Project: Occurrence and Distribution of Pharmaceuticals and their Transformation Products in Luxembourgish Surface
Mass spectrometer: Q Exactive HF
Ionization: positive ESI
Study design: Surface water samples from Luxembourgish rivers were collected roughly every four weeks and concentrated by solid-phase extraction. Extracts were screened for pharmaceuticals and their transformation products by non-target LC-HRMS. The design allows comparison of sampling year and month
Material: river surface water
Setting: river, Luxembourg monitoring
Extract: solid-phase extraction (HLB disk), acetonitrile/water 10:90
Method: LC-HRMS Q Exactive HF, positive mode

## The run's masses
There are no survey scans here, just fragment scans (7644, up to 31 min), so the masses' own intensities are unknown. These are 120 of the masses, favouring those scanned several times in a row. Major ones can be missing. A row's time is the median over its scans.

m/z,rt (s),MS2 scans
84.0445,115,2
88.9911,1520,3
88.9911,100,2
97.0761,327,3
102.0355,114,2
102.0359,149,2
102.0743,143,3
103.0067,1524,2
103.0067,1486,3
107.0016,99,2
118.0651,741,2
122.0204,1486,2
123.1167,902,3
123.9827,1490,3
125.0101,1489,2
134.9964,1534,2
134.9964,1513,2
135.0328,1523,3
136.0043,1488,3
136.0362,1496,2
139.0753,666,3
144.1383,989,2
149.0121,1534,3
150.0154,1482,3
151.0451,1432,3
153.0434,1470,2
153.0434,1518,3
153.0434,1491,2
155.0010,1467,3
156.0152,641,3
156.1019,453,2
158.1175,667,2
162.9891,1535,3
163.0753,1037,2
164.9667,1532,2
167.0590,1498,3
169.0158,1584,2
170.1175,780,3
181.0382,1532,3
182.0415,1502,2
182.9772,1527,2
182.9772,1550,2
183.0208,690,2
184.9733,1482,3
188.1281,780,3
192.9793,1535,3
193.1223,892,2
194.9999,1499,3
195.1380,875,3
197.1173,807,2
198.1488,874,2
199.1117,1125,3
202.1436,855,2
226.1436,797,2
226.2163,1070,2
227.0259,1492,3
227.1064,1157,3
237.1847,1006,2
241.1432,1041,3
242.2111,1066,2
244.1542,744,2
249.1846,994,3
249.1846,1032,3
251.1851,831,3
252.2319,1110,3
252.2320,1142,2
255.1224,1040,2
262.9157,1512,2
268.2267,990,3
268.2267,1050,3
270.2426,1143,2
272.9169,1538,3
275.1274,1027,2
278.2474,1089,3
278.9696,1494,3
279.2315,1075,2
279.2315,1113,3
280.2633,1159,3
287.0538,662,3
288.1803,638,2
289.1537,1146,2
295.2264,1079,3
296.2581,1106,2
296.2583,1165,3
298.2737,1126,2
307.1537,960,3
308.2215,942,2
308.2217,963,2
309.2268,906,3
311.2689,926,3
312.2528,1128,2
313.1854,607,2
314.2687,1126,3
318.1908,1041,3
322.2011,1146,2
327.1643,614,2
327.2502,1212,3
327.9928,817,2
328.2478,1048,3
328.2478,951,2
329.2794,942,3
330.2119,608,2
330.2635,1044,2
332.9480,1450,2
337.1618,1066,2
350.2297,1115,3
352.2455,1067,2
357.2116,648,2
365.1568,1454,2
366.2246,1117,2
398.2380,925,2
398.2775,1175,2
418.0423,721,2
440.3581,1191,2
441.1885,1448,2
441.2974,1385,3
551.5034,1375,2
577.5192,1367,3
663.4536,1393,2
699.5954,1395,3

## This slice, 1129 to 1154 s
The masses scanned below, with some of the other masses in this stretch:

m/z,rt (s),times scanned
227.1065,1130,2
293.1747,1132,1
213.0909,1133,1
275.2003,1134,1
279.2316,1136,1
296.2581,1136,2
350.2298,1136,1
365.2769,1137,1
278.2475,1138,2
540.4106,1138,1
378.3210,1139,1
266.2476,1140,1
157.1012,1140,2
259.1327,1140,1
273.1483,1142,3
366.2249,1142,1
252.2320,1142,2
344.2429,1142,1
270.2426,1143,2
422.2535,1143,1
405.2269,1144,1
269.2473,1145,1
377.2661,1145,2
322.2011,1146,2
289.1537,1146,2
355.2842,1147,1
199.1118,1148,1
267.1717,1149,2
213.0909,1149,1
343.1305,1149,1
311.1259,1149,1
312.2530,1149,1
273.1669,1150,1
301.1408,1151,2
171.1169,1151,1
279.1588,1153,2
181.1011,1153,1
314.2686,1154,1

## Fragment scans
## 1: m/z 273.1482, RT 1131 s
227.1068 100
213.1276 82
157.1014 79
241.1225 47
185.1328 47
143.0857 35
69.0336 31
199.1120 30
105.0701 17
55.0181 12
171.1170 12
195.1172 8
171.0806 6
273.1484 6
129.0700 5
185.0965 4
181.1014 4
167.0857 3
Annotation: Ion formula C17H21O3+; adduct and structure open. (p = 0.99).
Peak assignments: m/z 55.0181 C3H3O+; m/z 69.0336 C4H5O+; m/z 105.0701 C8H9+ loss of C9H12O3; m/z 129.0700 C10H9+ loss of C7H12O3; m/z 143.0857 C11H11+ loss of C6H10O3; m/z 157.1014 C12H13+ loss of C5H8O3; m/z 171.0806 C12H11O+ loss of C5H10O2; m/z 171.1170 C13H15+ loss of C4H6O3; m/z 181.1014 C14H13+ loss of C3H8O3; m/z 185.0965 C13H13O+ loss of C4H8O2; m/z 185.1328 C14H17+ loss of C3H4O3; m/z 195.1172 C15H15+ loss of C2H6O3; m/z 199.1120 C14H15O+ loss of C3H6O2; m/z 213.1276 C15H17O+ loss of C2H4O2; m/z 227.1068 C15H15O2+ loss of C2H6O; m/z 241.1225 C16H17O2+ loss of CH4O; m/z 273.1484 C17H21O3+ (precursor)

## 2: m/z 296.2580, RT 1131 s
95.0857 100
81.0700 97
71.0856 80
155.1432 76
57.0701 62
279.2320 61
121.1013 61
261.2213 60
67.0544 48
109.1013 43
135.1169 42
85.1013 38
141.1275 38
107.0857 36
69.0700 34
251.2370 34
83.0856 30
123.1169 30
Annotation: Ion formula C18H34NO2+; adduct and structure open. (p = 1.00).
Peak assignments: m/z 57.0701 C4H9+; m/z 67.0544 C5H7+; m/z 69.0700 C5H9+; m/z 71.0856 C5H11+; m/z 81.0700 C6H9+; m/z 83.0856 C6H11+; m/z 85.1013 C6H13+; m/z 95.0857 C7H11+; m/z 107.0857 C8H11+ loss of C10H23NO2; m/z 109.1013 C8H13+ loss of C10H21NO2; m/z 121.1013 C9H13+ loss of C9H21NO2; m/z 123.1169 C9H15+ loss of C9H19NO2; m/z 135.1169 C10H15+ loss of C8H19NO2; m/z 141.1275 C9H17O+ loss of C9H17NO; m/z 155.1432 C10H19O+ loss of C8H15NO; m/z 251.2370 C17H31O+ loss of CH3NO; m/z 261.2213 C18H29O+ loss of H2O + NH3; m/z 279.2320 C18H31O2+ loss of NH3

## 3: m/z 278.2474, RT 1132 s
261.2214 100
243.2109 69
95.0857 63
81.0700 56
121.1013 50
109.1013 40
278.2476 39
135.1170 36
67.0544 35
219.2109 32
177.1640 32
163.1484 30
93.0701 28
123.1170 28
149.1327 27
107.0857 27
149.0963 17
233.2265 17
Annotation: Ion formula C18H32NO+; adduct and structure open. (p = 0.96).
Peak assignments: m/z 67.0544 C5H7+; m/z 81.0700 C6H9+ loss of C12H23NO; m/z 93.0701 C7H9+ loss of C11H23NO; m/z 95.0857 C7H11+ loss of C11H21NO; m/z 107.0857 C8H11+ loss of C10H21NO; m/z 109.1013 C8H13+ loss of C10H19NO; m/z 121.1013 C9H13+ loss of C9H19NO; m/z 123.1170 C9H15+ loss of C9H17NO; m/z 135.1170 C10H15+ loss of C8H17NO; m/z 149.0963 C10H13O+ loss of C8H19N; m/z 149.1327 C11H17+ loss of C7H15NO; m/z 163.1484 C12H19+ loss of C6H13NO; m/z 177.1640 C13H21+ loss of C5H11NO; m/z 219.2109 C16H27+ loss of C2H5NO; m/z 233.2265 C17H29+ loss of CH3NO; m/z 243.2109 C18H27+ loss of H2O + NH3; m/z 261.2214 C18H29O+ loss of NH3; m/z 278.2476 C18H32NO+ (precursor)

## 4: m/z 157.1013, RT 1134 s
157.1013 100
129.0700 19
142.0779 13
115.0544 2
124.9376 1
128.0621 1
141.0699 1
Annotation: Ion formula C12H13+; adduct and structure open. (p = 1.00).
Peak assignments: m/z 115.0544 C9H7+ loss of C3H6; m/z 129.0700 C10H9+ loss of C2H4; m/z 142.0779 C11H10+•; m/z 157.1013 C12H13+ (precursor)

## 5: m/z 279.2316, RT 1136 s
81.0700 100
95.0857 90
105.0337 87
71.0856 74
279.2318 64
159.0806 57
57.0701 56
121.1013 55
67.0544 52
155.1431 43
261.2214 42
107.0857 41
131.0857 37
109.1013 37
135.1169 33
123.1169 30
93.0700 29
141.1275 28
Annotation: Ion formula C18H31O2+; adduct and structure open. (p = 1.00).
Peak assignments: m/z 57.0701 C4H9+; m/z 67.0544 C5H7+; m/z 71.0856 C5H11+; m/z 81.0700 C6H9+ loss of C12H22O2; m/z 93.0700 C7H9+ loss of C11H22O2; m/z 95.0857 C7H11+ loss of C11H20O2; m/z 105.0337 C7H5O+; m/z 107.0857 C8H11+ loss of C10H20O2; m/z 109.1013 C8H13+ loss of C10H18O2; m/z 121.1013 C9H13+ loss of C9H18O2; m/z 123.1169 C9H15+ loss of C9H16O2; m/z 131.0857 C10H11+; m/z 135.1169 C10H15+ loss of C8H16O2; m/z 141.1275 C9H17O+ loss of C9H14O; m/z 155.1431 C10H19O+ loss of C8H12O; m/z 261.2214 C18H29O+ loss of H2O; m/z 279.2318 C18H31O2+ (precursor)

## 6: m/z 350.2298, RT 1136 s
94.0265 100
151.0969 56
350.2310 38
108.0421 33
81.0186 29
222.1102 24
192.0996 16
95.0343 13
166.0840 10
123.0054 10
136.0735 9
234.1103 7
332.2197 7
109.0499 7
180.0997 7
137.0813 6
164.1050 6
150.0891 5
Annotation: Ion C18H33NNaO4+, likely [M+Na]+ of C18H33NO4; structure open. (p = 0.81).
Peak assignments: m/z 94.0265 C3H5NNaO+; m/z 95.0343 C2H7O4+; m/z 108.0421 C4H7NNaO+; m/z 109.0499 C3H9O4+; m/z 123.0054 C4H4NaO3+; m/z 136.0735 C6H11NNaO+; m/z 137.0813 C5H13O4+; m/z 150.0891 C7H13NNaO+; m/z 151.0969 C6H15O4+ loss of C12H18NNa; m/z 164.1050 C8H15NNaO+ loss of C10H18O3; m/z 166.0840 C7H13NNaO2+ loss of C11H20O2; m/z 180.0997 C8H15NNaO2+ loss of C10H18O2; m/z 192.0996 C9H15NNaO2+ loss of C9H18O2; m/z 222.1102 C10H17NNaO3+ loss of C8H16O; m/z 234.1103 C11H17NNaO3+ loss of C7H16O; m/z 332.2197 C18H31NNaO3+ loss of H2O; m/z 350.2310 C18H33NNaO4+ (precursor)

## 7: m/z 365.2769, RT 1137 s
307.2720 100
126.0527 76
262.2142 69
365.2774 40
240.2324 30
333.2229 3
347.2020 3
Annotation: [M+Na]+ of C19H38N2O3: Lauramidopropyl betaine, CCCCCCCCCCCC(=O)NCCC[N+](C)(C)CC(=O)[O-], or an isomer much like it. (p = 0.94).
Peak assignments: m/z 126.0527 C4H9NNaO2+; m/z 240.2324 C15H30NO+ loss of C4H8NNaO2; m/z 262.2142 C15H29NNaO+ loss of C4H9NO2; m/z 307.2720 C17H36N2NaO+ loss of C2H2O2; m/z 365.2774 C19H38N2NaO3+ (precursor)

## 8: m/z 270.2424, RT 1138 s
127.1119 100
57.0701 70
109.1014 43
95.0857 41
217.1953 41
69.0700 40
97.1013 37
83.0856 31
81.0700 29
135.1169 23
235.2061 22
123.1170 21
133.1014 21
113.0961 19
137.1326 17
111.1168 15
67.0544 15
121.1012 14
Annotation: Ion formula C16H32NO2+; adduct and structure open. (p = 0.99).
Peak assignments: m/z 57.0701 C4H9+; m/z 67.0544 C5H7+; m/z 69.0700 C5H9+; m/z 81.0700 C6H9+ loss of C10H23NO2; m/z 83.0856 C6H11+ loss of C10H21NO2; m/z 95.0857 C7H11+ loss of C9H21NO2; m/z 97.1013 C7H13+ loss of C9H19NO2; m/z 109.1014 C8H13+ loss of C8H19NO2; m/z 111.1168 C8H15+ loss of C8H17NO2; m/z 113.0961 C7H13O+ loss of C9H19NO; m/z 121.1012 C9H13+; m/z 123.1170 C9H15+ loss of C7H17NO2; m/z 127.1119 C8H15O+ loss of C8H17NO; m/z 133.1014 C10H13+; m/z 135.1169 C10H15+; m/z 137.1326 C10H17+ loss of C6H15NO2; m/z 217.1953 C16H25+ loss of 2 H2O + NH3; m/z 235.2061 C16H27O+ loss of H2O + NH3

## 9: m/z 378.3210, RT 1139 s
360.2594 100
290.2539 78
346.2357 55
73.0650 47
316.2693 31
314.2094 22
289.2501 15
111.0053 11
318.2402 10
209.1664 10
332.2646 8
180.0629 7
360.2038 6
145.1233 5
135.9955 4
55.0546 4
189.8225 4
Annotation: Tentative composition C20H44NO5+. A better scan would help confirm this.

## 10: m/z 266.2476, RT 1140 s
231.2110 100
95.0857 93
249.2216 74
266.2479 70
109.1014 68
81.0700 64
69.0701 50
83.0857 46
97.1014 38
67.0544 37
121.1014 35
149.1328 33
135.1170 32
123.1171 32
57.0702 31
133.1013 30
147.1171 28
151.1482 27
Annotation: Ion formula C17H32NO+; adduct and structure open. (p = 0.99).
Peak assignments: m/z 57.0702 C4H9+; m/z 67.0544 C5H7+ loss of C12H25NO; m/z 69.0701 C5H9+ loss of C12H23NO; m/z 81.0700 C6H9+ loss of C11H23NO; m/z 83.0857 C6H11+ loss of C11H21NO; m/z 95.0857 C7H11+ loss of C10H21NO; m/z 97.1014 C7H13+ loss of C10H19NO; m/z 109.1014 C8H13+ loss of C9H19NO; m/z 121.1014 C9H13+ loss of C8H19NO; m/z 123.1171 C9H15+ loss of C8H17NO; m/z 133.1013 C10H13+; m/z 135.1170 C10H15+ loss of C7H17NO; m/z 149.1328 C11H17+ loss of C6H15NO; m/z 151.1482 C11H19+ loss of C6H13NO; m/z 231.2110 C17H27+ loss of H2O + NH3; m/z 249.2216 C17H29O+ loss of NH3; m/z 266.2479 C17H32NO+ (precursor)

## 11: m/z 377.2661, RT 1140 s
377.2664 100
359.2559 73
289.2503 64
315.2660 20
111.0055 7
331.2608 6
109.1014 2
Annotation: Ion C21H38NaO4+, likely [M+Na]+ of C21H38O4; structure open. (p = 0.98).
Peak assignments: m/z 111.0055 C3H4NaO3+; m/z 289.2503 C18H34NaO+ loss of C3H4O3; m/z 315.2660 C20H36NaO+ loss of CH2O3; m/z 331.2608 C20H36NaO2+ loss of CH2O2; m/z 359.2559 C21H36NaO3+ loss of H2O; m/z 377.2664 C21H38NaO4+ (precursor)
Structure candidates for C21H38O4 [M+Na]+, most likely first: 0.12 Rioprostil, CCCCC(C)(O)CC=CC1C(O)CC(=O)C1CCCCCCCO; 0.06 CCCCC(CC)CC(C)=CC1(CC)CC(CC)C(CC(=O)O)OO1; 0.82 not listed

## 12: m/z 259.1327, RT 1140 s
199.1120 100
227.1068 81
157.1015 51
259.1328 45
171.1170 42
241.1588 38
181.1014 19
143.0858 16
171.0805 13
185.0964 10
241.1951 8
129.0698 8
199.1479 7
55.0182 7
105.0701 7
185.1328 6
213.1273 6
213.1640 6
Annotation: Ion formula C16H19O3+; adduct and structure open. (p = 1.00).
Peak assignments: m/z 55.0182 C3H3O+; m/z 105.0701 C8H9+ loss of C8H10O3; m/z 129.0698 C10H9+ loss of C6H10O3; m/z 143.0858 C11H11+ loss of C5H8O3; m/z 157.1015 C12H13+ loss of C4H6O3; m/z 171.0805 C12H11O+ loss of C4H8O2; m/z 171.1170 C13H15+ loss of C3H4O3; m/z 181.1014 C14H13+ loss of C2H6O3; m/z 185.0964 C13H13O+ loss of C3H6O2; m/z 185.1328 C14H17+ loss of C2H2O3; m/z 199.1120 C14H15O+ loss of C2H4O2; m/z 213.1273 C15H17O+ loss of CH2O2; m/z 227.1068 C15H15O2+ loss of CH4O; m/z 259.1328 C16H19O3+ (precursor)

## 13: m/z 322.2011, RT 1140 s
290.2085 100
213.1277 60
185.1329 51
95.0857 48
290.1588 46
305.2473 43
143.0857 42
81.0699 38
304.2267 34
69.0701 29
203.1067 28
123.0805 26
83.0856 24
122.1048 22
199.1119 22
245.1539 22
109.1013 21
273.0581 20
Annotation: Tentative composition C18H28NO4+. (p = 0.51).
Peak assignments: m/z 69.0701 C5H9+; m/z 81.0699 C6H9+; m/z 83.0856 C6H11+; m/z 95.0857 C7H11+; m/z 109.1013 C8H13+; m/z 123.0805 C8H11O+ loss of C10H17NO3; m/z 143.0857 C11H11+ loss of C7H17NO4; m/z 185.1329 C14H17+ loss of C4H11NO4; m/z 203.1067 C13H15O2+ loss of C5H13NO2; m/z 213.1277 C15H17O+; m/z 245.1539 C16H21O2+ loss of C2H7NO2

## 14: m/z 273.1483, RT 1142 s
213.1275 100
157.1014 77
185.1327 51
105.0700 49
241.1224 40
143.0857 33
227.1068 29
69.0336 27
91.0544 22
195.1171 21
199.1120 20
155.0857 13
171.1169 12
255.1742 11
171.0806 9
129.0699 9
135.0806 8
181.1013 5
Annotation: Ion formula C17H21O3+; adduct and structure open. (p = 0.99).
Peak assignments: m/z 69.0336 C4H5O+; m/z 91.0544 C7H7+ loss of C10H14O3; m/z 105.0700 C8H9+ loss of C9H12O3; m/z 129.0699 C10H9+ loss of C7H12O3; m/z 135.0806 C9H11O+ loss of C8H10O2; m/z 143.0857 C11H11+ loss of C6H10O3; m/z 155.0857 C12H11+ loss of C5H10O3; m/z 157.1014 C12H13+ loss of C5H8O3; m/z 171.0806 C12H11O+ loss of C5H10O2; m/z 171.1169 C13H15+ loss of C4H6O3; m/z 181.1013 C14H13+ loss of C3H8O3; m/z 185.1327 C14H17+ loss of C3H4O3; m/z 195.1171 C15H15+ loss of C2H6O3; m/z 199.1120 C14H15O+ loss of C3H6O2; m/z 213.1275 C15H17O+ loss of C2H4O2; m/z 227.1068 C15H15O2+ loss of C2H6O; m/z 241.1224 C16H17O2+ loss of CH4O

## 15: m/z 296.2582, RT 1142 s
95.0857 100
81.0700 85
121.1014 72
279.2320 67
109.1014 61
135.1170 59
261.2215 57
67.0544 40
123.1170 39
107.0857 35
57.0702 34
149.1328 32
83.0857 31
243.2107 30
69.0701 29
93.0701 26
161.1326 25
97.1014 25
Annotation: Ion formula C18H34NO2+; adduct and structure open. (p = 1.00).
Peak assignments: m/z 57.0702 C4H9+; m/z 67.0544 C5H7+; m/z 69.0701 C5H9+; m/z 81.0700 C6H9+; m/z 83.0857 C6H11+; m/z 93.0701 C7H9+; m/z 95.0857 C7H11+; m/z 97.1014 C7H13+ loss of C11H21NO2; m/z 107.0857 C8H11+ loss of C10H23NO2; m/z 109.1014 C8H13+ loss of C10H21NO2; m/z 121.1014 C9H13+ loss of C9H21NO2; m/z 123.1170 C9H15+ loss of C9H19NO2; m/z 135.1170 C10H15+ loss of C8H19NO2; m/z 149.1328 C11H17+ loss of C7H17NO2; m/z 161.1326 C12H17+; m/z 243.2107 C18H27+ loss of 2 H2O + NH3; m/z 261.2215 C18H29O+ loss of H2O + NH3; m/z 279.2320 C18H31O2+ loss of NH3

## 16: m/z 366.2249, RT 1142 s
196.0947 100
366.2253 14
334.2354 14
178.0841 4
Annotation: Ion C18H33NNaO5+, likely [M+Na]+ of C18H33NO5; structure open. (p = 0.71).
Peak assignments: m/z 178.0841 C8H13NNaO2+ loss of C10H20O3; m/z 196.0947 C8H15NNaO3+ loss of C10H18O2; m/z 366.2253 C18H33NNaO5+ (precursor)

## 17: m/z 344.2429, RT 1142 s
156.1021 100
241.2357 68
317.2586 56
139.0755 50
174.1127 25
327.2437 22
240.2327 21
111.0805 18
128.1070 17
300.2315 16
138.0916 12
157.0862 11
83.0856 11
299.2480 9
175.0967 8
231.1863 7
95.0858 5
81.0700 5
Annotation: Elutes with scan 16, and the two masses fit one molecule, C18H33NO5, as [M+Na]+ there and [M+H]+ here. The ion is then C18H34NO5+.
Peak assignments: m/z 81.0700 C6H9+; m/z 83.0856 C6H11+; m/z 95.0858 C7H11+; m/z 111.0805 C7H11O+; m/z 128.1070 C7H14NO+; m/z 138.0916 C8H12NO+; m/z 139.0755 C8H11O2+; m/z 156.1021 C8H14NO2+ loss of C10H20O3; m/z 157.0862 C8H13O3+ loss of C10H21NO2; m/z 174.1127 C8H16NO3+ loss of C10H18O2; m/z 175.0967 C8H15O4+ loss of C10H19NO; m/z 240.2327 C15H30NO+ loss of C3H4O4

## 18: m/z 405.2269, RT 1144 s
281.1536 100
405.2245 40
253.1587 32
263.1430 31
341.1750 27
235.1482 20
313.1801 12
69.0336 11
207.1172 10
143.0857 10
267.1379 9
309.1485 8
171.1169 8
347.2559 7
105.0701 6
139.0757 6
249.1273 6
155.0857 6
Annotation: Ion C23H33O6+, likely [M+H]+ of C23H32O6; structure open.

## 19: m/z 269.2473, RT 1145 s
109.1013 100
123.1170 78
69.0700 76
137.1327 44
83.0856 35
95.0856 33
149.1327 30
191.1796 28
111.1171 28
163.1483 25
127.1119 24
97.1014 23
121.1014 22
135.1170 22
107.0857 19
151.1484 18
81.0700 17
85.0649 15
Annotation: Ion C17H33O2+, likely [M+H]+ of C17H32O2; structure open. (p = 0.86).
Peak assignments: m/z 69.0700 C5H9+; m/z 81.0700 C6H9+ loss of C11H24O2; m/z 83.0856 C6H11+ loss of C11H22O2; m/z 85.0649 C5H9O+ loss of C12H24O; m/z 95.0856 C7H11+ loss of C10H22O2; m/z 97.1014 C7H13+ loss of C10H20O2; m/z 107.0857 C8H11+; m/z 109.1013 C8H13+ loss of C9H20O2; m/z 111.1171 C8H15+ loss of C9H18O2; m/z 121.1014 C9H13+; m/z 123.1170 C9H15+ loss of C8H18O2; m/z 127.1119 C8H15O+ loss of C9H18O; m/z 135.1170 C10H15+; m/z 137.1327 C10H17+ loss of C7H16O2; m/z 151.1484 C11H19+ loss of C6H14O2; m/z 191.1796 C14H23+
Structure candidates for C17H32O2 [M+H]+, most likely first: 0.16 CC(O)CC1C(C)(O)CCC2C(C)(C)CCCC21C; 0.84 not listed

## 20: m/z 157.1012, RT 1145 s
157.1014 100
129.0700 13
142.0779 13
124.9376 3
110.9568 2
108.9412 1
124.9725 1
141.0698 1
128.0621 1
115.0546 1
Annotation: Ion formula C12H13+; adduct and structure open. (p = 1.00).
Peak assignments: m/z 115.0546 C9H7+ loss of C3H6; m/z 129.0700 C10H9+ loss of C2H4; m/z 141.0698 C11H9+ loss of CH4; m/z 142.0779 C11H10+•; m/z 157.1014 C12H13+ (precursor)

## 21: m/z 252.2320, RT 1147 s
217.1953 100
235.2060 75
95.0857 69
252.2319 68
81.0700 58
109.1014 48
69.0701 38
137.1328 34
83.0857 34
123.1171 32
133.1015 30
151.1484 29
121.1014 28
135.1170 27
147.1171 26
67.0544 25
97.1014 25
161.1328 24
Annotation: Ion C16H30NO+, likely [M+H]+ of C16H29NO; structure open. (p = 0.81).
Peak assignments: m/z 67.0544 C5H7+ loss of C11H23NO; m/z 69.0701 C5H9+ loss of C11H21NO; m/z 81.0700 C6H9+ loss of C10H21NO; m/z 83.0857 C6H11+ loss of C10H19NO; m/z 95.0857 C7H11+ loss of C9H19NO; m/z 97.1014 C7H13+ loss of C9H17NO; m/z 109.1014 C8H13+ loss of C8H17NO; m/z 121.1014 C9H13+ loss of C7H17NO; m/z 123.1171 C9H15+ loss of C7H15NO; m/z 133.1015 C10H13+; m/z 135.1170 C10H15+ loss of C6H15NO; m/z 137.1328 C10H17+ loss of C6H13NO; m/z 151.1484 C11H19+ loss of C5H11NO; m/z 217.1953 C16H25+ loss of H2O + NH3; m/z 235.2060 C16H27O+ loss of NH3; m/z 252.2319 C16H30NO+ (precursor)

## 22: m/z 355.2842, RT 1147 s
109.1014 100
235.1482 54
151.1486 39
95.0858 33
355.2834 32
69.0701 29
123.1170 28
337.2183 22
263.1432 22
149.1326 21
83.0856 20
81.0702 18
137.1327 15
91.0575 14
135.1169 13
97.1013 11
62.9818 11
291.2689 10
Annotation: Appears at about the same time as scan 11, and the two masses fit one molecule, C21H38O4, as [M+Na]+ there and [M+H]+ here. That would make the ion C21H39O4+.
Peak assignments: m/z 69.0701 C5H9+; m/z 81.0702 C6H9+; m/z 83.0856 C6H11+; m/z 95.0858 C7H11+; m/z 97.1013 C7H13+; m/z 109.1014 C8H13+; m/z 123.1170 C9H15+; m/z 135.1169 C10H15+; m/z 137.1327 C10H17+; m/z 149.1326 C11H17+; m/z 151.1486 C11H19+; m/z 291.2689 C20H35O+ loss of CH2O2 + H2O; m/z 355.2834 C21H39O4+ (precursor)

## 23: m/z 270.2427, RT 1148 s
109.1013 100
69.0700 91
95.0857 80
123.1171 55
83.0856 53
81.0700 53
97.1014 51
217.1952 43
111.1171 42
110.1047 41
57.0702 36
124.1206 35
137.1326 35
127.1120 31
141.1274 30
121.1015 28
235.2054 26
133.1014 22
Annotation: Ion C16H32NO2+, likely [M+NH4]+ of C16H28O2; structure open. (p = 0.73).
Peak assignments: m/z 57.0702 C4H9+; m/z 69.0700 C5H9+; m/z 81.0700 C6H9+ loss of C10H23NO2; m/z 83.0856 C6H11+ loss of C10H21NO2; m/z 95.0857 C7H11+ loss of C9H21NO2; m/z 97.1014 C7H13+ loss of C9H19NO2; m/z 109.1013 C8H13+ loss of C8H19NO2; m/z 111.1171 C8H15+ loss of C8H17NO2; m/z 121.1015 C9H13+; m/z 123.1171 C9H15+ loss of C7H17NO2; m/z 127.1120 C8H15O+ loss of C8H17NO; m/z 133.1014 C10H13+; m/z 137.1326 C10H17+ loss of C6H15NO2; m/z 141.1274 C9H17O+ loss of C7H15NO; m/z 217.1952 C16H25+ loss of 2 H2O + NH3; m/z 235.2054 C16H27O+ loss of H2O + NH3

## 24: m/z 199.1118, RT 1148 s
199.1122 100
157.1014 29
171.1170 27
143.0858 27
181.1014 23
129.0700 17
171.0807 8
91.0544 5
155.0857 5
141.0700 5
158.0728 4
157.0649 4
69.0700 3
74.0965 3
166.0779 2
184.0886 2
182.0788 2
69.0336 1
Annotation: Ion formula C14H15O+; adduct and structure open. (p = 1.00).
Peak assignments: m/z 69.0336 C4H5O+ loss of C10H10; m/z 69.0700 C5H9+ loss of C9H6O; m/z 91.0544 C7H7+ loss of C7H8O; m/z 129.0700 C10H9+ loss of C4H6O; m/z 141.0700 C11H9+ loss of C3H6O; m/z 143.0858 C11H11+ loss of C3H4O; m/z 155.0857 C12H11+ loss of C2H4O; m/z 157.0649 C11H9O+ loss of C3H6; m/z 157.1014 C12H13+ loss of C2H2O; m/z 158.0728 C11H10O+•; m/z 171.0807 C12H11O+ loss of C2H4; m/z 171.1170 C13H15+ loss of CO; m/z 181.1014 C14H13+ loss of H2O; m/z 199.1122 C14H15O+ (precursor)

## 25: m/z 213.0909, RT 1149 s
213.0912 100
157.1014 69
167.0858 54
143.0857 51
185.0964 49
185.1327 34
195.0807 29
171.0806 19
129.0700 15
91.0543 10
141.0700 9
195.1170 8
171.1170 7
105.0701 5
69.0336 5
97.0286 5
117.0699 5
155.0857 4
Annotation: Ion formula C14H13O2+; adduct and structure open. (p = 1.00).
Peak assignments: m/z 69.0336 C4H5O+ loss of C10H8O; m/z 91.0543 C7H7+ loss of C7H6O2; m/z 97.0286 C5H5O2+ loss of C9H8; m/z 105.0701 C8H9+ loss of C6H4O2; m/z 117.0699 C9H9+ loss of C5H4O2; m/z 129.0700 C10H9+ loss of C4H4O2; m/z 141.0700 C11H9+ loss of C3H4O2; m/z 143.0857 C11H11+ loss of C3H2O2; m/z 155.0857 C12H11+ loss of C2H2O2; m/z 157.1014 C12H13+ loss of C2O2; m/z 167.0858 C13H11+ loss of CH2O2; m/z 171.0806 C12H11O+ loss of C2H2O; m/z 185.0964 C13H13O+ loss of CO; m/z 195.0807 C14H11O+ loss of H2O; m/z 213.0912 C14H13O2+ (precursor)

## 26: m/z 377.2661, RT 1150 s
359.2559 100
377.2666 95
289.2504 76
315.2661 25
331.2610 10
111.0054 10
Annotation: Ion C21H38NaO4+, likely [M+Na]+ of C21H38O4; structure open. (p = 0.98).
Peak assignments: m/z 111.0054 C3H4NaO3+; m/z 289.2504 C18H34NaO+ loss of C3H4O3; m/z 315.2661 C20H36NaO+ loss of CH2O3; m/z 331.2610 C20H36NaO2+ loss of CH2O2; m/z 359.2559 C21H36NaO3+ loss of H2O; m/z 377.2666 C21H38NaO4+ (precursor)
Structure candidates for C21H38O4 [M+Na]+, most likely first: 0.12 Rioprostil, CCCCC(C)(O)CC=CC1C(O)CC(=O)C1CCCCCCCO; 0.06 CCCCC(CC)CC(C)=CC1(CC)CC(CC)C(CC(=O)O)OO1; 0.82 not listed

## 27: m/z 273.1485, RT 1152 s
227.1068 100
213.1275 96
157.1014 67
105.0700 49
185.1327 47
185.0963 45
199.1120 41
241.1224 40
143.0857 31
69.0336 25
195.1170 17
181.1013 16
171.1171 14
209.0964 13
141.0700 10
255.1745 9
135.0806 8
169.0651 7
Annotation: Ion formula C17H21O3+; adduct and structure open. (p = 0.99).
Peak assignments: m/z 69.0336 C4H5O+; m/z 105.0700 C8H9+ loss of C9H12O3; m/z 135.0806 C9H11O+ loss of C8H10O2; m/z 141.0700 C11H9+ loss of C6H12O3; m/z 143.0857 C11H11+ loss of C6H10O3; m/z 157.1014 C12H13+ loss of C5H8O3; m/z 169.0651 C12H9O+ loss of C5H12O2; m/z 171.1171 C13H15+ loss of C4H6O3; m/z 181.1013 C14H13+ loss of C3H8O3; m/z 185.0963 C13H13O+ loss of C4H8O2; m/z 185.1327 C14H17+ loss of C3H4O3; m/z 195.1170 C15H15+ loss of C2H6O3; m/z 199.1120 C14H15O+ loss of C3H6O2; m/z 209.0964 C15H13O+; m/z 213.1275 C15H17O+ loss of C2H4O2; m/z 227.1068 C15H15O2+ loss of C2H6O; m/z 241.1224 C16H17O2+ loss of CH4O

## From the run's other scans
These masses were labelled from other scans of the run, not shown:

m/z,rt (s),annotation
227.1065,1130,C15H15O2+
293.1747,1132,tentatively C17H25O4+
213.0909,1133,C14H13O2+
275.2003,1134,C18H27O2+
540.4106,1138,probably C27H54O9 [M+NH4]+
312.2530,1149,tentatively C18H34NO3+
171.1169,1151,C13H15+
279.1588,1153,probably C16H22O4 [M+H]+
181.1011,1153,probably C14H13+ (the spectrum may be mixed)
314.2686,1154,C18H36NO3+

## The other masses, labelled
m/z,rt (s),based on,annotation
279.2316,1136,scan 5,C18H31O2+
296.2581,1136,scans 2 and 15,C18H34NO2+
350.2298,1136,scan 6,probably C18H33NO4 [M+Na]+
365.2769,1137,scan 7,"Lauramidopropyl betaine or an isomer, C19H38N2O3 [M+Na]+, usually a lab contaminant"
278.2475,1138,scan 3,C18H32NO+
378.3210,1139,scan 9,tentatively C20H44NO5+
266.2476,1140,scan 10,C17H32NO+
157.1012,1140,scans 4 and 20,C12H13+
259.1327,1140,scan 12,C16H19O3+
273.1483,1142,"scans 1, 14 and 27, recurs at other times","C17H21O3+ (perhaps background, or a peak's tail)"
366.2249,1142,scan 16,probably C18H33NO5 [M+Na]+
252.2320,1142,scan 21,probably C16H29NO [M+H]+
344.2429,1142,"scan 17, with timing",probably [M+H]+ of the molecule that gives 366.2249 (C18H33NO5)
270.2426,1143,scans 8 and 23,probably C16H28O2 [M+NH4]+
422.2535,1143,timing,probably [M+NH4]+ of the molecule that gives 405.2269 (C23H32O6)
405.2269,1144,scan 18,probably C23H32O6 [M+H]+
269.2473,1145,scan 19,probably C17H32O2 [M+H]+
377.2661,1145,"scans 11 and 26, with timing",probably [M+Na]+ of the molecule that gives 355.2842 (C21H38O4)
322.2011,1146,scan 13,tentatively C18H28NO4+
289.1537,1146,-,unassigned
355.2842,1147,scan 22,probably C21H38O4 [M+H]+
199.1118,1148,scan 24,C14H15O+
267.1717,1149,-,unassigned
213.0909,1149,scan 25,C14H13O2+
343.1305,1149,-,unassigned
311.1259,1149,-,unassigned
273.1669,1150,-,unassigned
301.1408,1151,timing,probably [M+Na]+ of the molecule that gives 279.1588 (C16H22O4)

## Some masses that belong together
- At 1142 s, 2 masses probably come from one molecule, C18H33NO5: 366.2249 [M+Na]+ and 344.2429 [M+H]+.
- At 1144 s, 2 masses probably come from one molecule, C23H32O6: 405.2269 [M+H]+ and 422.2535 [M+NH4]+.
- At 1147 s, 2 masses probably come from one molecule, C21H38O4: 355.2842 [M+H]+ and 377.2661 [M+Na]+.
- At 1153 s, 2 masses probably come from one molecule, C16H22O4: 279.1588 [M+H]+ and 301.1408 [M+Na]+.